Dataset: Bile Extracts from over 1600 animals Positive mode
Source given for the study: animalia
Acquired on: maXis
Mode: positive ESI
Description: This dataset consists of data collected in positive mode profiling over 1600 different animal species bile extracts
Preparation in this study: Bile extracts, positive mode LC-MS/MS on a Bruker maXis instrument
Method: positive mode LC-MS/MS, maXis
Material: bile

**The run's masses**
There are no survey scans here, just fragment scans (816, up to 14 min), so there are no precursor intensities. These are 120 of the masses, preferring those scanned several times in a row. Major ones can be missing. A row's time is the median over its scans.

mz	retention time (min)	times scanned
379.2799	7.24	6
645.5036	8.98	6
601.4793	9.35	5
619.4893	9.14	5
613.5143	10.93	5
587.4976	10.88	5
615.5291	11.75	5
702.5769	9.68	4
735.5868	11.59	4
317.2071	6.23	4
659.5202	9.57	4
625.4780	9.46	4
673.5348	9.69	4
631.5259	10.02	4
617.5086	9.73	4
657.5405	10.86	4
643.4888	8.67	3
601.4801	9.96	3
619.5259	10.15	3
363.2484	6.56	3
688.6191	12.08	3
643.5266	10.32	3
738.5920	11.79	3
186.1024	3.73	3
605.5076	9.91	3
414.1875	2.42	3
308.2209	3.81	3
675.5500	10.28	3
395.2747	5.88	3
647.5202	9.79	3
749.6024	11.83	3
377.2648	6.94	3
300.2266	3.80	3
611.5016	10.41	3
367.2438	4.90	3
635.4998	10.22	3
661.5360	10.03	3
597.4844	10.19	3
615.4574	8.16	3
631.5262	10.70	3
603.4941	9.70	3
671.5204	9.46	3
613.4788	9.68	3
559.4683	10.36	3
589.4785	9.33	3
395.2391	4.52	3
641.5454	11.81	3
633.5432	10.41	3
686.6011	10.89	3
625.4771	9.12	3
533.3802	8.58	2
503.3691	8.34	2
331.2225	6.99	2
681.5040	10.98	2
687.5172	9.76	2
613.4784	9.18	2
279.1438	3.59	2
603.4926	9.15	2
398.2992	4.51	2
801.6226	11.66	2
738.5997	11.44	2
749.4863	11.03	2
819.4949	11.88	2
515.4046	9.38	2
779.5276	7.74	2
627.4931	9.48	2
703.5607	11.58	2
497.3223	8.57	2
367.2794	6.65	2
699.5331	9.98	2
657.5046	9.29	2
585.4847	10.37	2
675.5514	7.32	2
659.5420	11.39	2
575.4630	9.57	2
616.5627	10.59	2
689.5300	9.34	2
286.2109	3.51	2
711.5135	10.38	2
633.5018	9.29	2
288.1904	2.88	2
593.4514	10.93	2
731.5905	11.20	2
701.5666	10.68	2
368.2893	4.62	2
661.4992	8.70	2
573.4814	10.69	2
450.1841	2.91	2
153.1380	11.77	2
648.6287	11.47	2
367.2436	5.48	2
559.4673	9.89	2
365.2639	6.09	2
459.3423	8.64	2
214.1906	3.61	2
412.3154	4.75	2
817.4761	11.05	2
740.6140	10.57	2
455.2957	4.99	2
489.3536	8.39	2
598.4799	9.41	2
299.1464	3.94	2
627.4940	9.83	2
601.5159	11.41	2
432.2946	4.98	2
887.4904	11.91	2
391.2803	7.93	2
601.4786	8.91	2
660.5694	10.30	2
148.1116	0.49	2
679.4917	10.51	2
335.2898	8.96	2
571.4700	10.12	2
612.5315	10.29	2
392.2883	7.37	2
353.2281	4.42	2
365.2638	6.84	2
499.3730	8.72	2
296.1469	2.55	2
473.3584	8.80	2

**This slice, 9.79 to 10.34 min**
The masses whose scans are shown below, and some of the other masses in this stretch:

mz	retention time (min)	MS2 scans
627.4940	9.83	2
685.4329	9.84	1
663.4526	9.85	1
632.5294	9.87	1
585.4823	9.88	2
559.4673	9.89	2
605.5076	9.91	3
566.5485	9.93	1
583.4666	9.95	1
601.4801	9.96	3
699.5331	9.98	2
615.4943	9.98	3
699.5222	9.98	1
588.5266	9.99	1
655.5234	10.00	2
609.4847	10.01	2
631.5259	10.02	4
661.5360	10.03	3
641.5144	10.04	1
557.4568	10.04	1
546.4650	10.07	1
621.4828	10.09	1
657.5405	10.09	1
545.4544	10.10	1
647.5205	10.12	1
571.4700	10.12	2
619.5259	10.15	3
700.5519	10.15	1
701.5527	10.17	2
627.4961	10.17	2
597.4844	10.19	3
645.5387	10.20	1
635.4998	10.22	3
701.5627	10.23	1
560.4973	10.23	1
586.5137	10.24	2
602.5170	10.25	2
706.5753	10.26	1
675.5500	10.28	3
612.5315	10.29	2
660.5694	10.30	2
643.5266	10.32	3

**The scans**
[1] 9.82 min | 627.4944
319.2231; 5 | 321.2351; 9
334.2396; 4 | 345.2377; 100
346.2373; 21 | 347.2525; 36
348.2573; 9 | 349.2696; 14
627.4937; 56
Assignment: Ion formula probably C38H68NaO5+.

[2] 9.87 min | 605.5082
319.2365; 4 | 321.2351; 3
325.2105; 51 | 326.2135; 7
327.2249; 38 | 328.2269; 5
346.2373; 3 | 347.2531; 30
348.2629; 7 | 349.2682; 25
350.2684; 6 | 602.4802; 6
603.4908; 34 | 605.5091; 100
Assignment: Ion formula probably C38H69O5+. This ion alone may not settle the call. Some main peaks are unassigned, so the spectrum may be mixed.

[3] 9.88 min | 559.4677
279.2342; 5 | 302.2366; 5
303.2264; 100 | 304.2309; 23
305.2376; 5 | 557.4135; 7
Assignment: Ion formula probably C36H63O4+. This scan alone may not settle the call. Some main peaks are unassigned, so the spectrum may be mixed.

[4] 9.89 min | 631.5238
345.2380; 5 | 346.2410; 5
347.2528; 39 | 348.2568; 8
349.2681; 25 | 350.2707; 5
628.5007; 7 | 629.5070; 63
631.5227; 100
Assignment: Likely inorganic or metal-containing ion. This scan alone may not settle the call.

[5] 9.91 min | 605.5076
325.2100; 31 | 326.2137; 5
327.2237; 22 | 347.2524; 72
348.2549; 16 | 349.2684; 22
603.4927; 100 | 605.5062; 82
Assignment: Ion formula probably C38H69O5+. This ion alone may not settle the call.

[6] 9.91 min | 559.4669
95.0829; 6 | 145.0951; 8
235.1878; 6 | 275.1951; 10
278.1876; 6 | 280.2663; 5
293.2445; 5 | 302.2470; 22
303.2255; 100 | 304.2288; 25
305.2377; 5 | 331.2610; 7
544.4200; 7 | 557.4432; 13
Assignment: Ion formula probably C36H63O4+. This scan alone may not settle the call. Some main peaks are unassigned, so the spectrum may be mixed.

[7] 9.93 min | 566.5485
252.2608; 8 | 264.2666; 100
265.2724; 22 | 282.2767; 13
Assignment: Lipid: Cer 18:1;O2/18:0 (C36H71NO3, [M+H]+).

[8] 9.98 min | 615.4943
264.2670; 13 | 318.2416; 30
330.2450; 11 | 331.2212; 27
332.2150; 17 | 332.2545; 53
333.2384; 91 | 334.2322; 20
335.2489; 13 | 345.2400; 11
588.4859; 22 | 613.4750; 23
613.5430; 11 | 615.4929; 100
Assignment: Ion formula probably C37H68NaO5+.

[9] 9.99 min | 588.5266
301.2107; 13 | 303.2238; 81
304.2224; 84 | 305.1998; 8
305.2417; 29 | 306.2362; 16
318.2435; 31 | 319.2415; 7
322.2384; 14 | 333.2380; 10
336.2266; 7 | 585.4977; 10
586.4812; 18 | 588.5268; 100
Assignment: Appears at about the same time as scan 7, and the two masses fit one molecule, C36H71NO3, as [M+H]+ there and [M+Na]+ here. The ion is then C36H71NNaO3+.

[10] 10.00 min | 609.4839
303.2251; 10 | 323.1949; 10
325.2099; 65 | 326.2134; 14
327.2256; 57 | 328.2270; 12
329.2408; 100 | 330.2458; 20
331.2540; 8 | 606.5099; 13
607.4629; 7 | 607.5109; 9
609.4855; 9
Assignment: Ion formula probably C38H66NaO4+. This ion alone may not settle the call. Some main peaks are unassigned, so the spectrum may be mixed.

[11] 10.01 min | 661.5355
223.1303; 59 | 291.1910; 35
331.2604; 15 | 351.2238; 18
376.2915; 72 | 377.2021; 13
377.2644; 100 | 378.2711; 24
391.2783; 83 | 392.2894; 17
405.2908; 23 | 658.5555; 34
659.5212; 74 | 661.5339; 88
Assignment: Formula candidates: C36H73N2O8+ 0.14. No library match.

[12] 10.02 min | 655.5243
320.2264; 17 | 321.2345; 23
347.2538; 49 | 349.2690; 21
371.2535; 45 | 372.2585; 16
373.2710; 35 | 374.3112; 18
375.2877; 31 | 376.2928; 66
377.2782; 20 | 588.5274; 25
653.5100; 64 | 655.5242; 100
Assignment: Formula candidates: C37H71N2O7+ 0.15. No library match.

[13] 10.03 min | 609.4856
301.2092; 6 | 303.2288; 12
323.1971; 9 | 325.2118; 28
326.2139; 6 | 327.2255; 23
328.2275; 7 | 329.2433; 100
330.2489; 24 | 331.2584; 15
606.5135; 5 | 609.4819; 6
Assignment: Formula candidates: C32H69N2O6S+ 0.13. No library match.

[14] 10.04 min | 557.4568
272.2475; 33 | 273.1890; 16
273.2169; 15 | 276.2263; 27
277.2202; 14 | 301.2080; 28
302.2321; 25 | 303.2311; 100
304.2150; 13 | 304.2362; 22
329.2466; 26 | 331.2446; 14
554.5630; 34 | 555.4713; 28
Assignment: Ion formula probably C36H61O4+. This ion alone may not settle the call. Some main peaks are unassigned, so the spectrum may be mixed.

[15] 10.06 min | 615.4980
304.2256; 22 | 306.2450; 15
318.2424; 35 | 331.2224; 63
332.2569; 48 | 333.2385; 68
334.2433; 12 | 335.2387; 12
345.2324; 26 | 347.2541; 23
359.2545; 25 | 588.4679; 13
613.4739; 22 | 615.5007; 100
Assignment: Ion formula probably C37H68NaO5+.

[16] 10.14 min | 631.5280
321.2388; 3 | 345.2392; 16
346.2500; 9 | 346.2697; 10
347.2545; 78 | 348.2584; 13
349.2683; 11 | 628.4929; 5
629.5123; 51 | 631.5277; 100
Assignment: Likely inorganic or metal-containing ion. This scan alone may not settle the call.

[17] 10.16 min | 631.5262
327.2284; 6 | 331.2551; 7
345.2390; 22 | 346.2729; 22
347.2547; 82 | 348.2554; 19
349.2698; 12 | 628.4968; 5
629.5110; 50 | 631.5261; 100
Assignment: Likely inorganic or metal-containing ion. This scan alone may not settle the call.

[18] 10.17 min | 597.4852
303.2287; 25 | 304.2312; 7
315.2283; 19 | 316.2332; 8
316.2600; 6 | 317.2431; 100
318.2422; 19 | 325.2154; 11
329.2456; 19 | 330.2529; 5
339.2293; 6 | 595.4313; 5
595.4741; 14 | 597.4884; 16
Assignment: Ion formula probably C37H66NaO4+. This scan alone may not settle the call.
Candidates for C37H66O4 [M+Na]+, with the chance of each:
8-[(Z)-octadec-9-enoyl]oxynonadeca-9,12-dienoic acid, CCCCCCC=CCC=CC(CCCCCCC(=O)O)OC(=O)CCCCCCCC=CCCCCCCCC 0.14
something else 0.86

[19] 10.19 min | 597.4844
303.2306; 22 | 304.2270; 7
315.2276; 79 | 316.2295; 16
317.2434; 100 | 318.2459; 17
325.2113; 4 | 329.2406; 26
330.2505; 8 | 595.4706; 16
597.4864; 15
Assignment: Ion formula probably C37H66NaO4+. This scan alone may not settle the call.
Candidates for C37H66O4 [M+Na]+, with the chance of each:
8-[(Z)-octadec-9-enoyl]oxynonadeca-9,12-dienoic acid, CCCCCCC=CCC=CC(CCCCCCC(=O)O)OC(=O)CCCCCCCC=CCCCCCCCC 0.14
something else 0.86

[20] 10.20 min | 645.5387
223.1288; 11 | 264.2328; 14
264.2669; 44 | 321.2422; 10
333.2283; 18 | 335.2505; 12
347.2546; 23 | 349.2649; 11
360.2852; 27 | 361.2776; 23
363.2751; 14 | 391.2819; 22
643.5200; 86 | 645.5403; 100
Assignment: Formula candidates: C36H73N2O7+ 0.17. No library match.

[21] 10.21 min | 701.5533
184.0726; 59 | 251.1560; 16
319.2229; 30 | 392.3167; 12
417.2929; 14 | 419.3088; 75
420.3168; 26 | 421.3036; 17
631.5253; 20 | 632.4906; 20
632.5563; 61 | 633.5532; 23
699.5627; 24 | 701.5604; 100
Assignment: Lipid: SM 34:2;O2 (C39H77N2O6P, [M+H]+). Sum composition; the individual chains are not resolved.

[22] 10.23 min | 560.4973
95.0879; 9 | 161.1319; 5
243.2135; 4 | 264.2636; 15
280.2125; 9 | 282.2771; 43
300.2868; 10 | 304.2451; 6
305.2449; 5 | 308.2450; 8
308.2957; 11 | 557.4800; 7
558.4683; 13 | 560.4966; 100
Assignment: Tentatively the lipid Cer 34:1;O2 (C34H67NO3, [M+Na]+). This ion alone may not settle the call.

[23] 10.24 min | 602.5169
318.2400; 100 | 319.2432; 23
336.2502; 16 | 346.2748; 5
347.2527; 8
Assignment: Formula candidates: C38H68NO4+ 0.13. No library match.

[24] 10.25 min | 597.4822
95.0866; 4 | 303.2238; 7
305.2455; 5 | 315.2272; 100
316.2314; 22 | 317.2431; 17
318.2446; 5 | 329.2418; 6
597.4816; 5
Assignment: Ion C37H66NaO4+, likely [M+Na]+ of C37H66O4; structure open.
Candidates for C37H66O4 [M+Na]+, with the chance of each:
8-[(Z)-octadec-9-enoyl]oxynonadeca-9,12-dienoic acid, CCCCCCC=CCC=CC(CCCCCCC(=O)O)OC(=O)CCCCCCCC=CCCCCCCCC 0.23
8-[(9Z,12Z)-nonadeca-9,12-dienoyl]oxyoctadec-9-enoic acid, CCCCCCC=CCC=CCCCCCCCC(=O)OC(C=CCCCCCCCC)CCCCCCC(=O)O 0.03
something else 0.74

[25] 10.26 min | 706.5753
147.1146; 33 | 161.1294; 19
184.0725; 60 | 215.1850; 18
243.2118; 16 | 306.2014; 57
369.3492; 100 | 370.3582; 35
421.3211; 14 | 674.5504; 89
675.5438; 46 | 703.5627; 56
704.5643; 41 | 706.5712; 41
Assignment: [M+H]+ of PC O-31:0, C39H80NO7P (rule-based lipid annotation). Only the total of carbons and double bonds is known.

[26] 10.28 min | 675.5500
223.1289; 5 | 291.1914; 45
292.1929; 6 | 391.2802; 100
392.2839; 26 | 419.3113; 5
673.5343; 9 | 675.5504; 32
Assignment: Formula candidates: C37H75N2O8+ 0.10. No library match.

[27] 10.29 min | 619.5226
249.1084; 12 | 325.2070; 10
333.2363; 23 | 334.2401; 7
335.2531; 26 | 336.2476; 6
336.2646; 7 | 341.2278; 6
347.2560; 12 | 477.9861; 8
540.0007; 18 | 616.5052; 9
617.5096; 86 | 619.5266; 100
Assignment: Formula candidates: C34H71N2O7+ 0.13. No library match.

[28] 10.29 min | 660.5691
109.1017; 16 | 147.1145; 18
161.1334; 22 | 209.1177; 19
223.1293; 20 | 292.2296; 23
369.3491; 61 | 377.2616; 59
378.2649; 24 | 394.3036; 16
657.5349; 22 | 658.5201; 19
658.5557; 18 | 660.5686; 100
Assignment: The ion is best explained as C45H74NO2+.

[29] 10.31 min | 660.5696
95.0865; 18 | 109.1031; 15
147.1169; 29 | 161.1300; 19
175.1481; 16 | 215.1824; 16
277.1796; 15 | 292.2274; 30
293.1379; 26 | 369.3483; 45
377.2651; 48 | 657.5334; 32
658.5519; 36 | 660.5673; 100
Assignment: The ion is best explained as C45H74NO2+.

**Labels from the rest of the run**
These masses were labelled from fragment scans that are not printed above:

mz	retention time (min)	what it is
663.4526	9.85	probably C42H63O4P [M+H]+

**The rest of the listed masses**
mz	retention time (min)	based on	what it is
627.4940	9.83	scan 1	tentatively C38H68NaO5+
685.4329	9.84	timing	probably [M+Na]+ of the molecule that gives 663.4526 (C42H63O4P)
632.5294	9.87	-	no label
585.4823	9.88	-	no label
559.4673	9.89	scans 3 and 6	tentatively C36H63O4+ (the spectrum may be mixed)
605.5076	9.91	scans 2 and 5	tentatively C38H69O5+ (the spectrum may be mixed)
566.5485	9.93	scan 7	Cer 18:1;O2/18:0, C36H71NO3 [M+H]+
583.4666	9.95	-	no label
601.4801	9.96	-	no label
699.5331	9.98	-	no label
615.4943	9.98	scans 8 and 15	tentatively C37H68NaO5+
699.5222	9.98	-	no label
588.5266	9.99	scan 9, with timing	probably [M+Na]+ of the molecule that gives 566.5485 (Cer 18:1;O2/18:0)
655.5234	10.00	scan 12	no label
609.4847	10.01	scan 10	tentatively C38H66NaO4+ (the spectrum may be mixed)
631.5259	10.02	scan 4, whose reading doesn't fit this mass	no label
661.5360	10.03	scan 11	no label
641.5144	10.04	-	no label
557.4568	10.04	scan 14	tentatively C36H61O4+ (the spectrum may be mixed)
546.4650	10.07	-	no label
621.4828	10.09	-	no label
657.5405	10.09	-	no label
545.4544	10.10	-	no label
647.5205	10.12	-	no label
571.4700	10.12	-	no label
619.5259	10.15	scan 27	no label
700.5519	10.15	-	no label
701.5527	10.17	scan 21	SM 34:2;O2, C39H77N2O6P [M+H]+
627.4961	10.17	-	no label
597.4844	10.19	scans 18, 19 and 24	probably C37H66O4 [M+Na]+
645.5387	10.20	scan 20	no label
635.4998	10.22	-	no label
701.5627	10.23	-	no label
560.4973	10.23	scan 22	tentatively Cer 34:1;O2, C34H67NO3 [M+Na]+
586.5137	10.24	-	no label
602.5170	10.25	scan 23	no label
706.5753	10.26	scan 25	PC O-31:0, C39H80NO7P [M+H]+
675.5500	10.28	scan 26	no label
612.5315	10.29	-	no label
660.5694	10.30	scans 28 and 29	C45H74NO2+
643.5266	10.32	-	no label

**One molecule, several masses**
- At 9.85 min, 2 masses probably come from one molecule, C42H63O4P: 663.4526 [M+H]+ and 685.4329 [M+Na]+.
- At 9.93 min, 2 masses probably come from one molecule, Cer 18:1;O2/18:0 (C36H71NO3): 566.5485 [M+H]+ and 588.5266 [M+Na]+.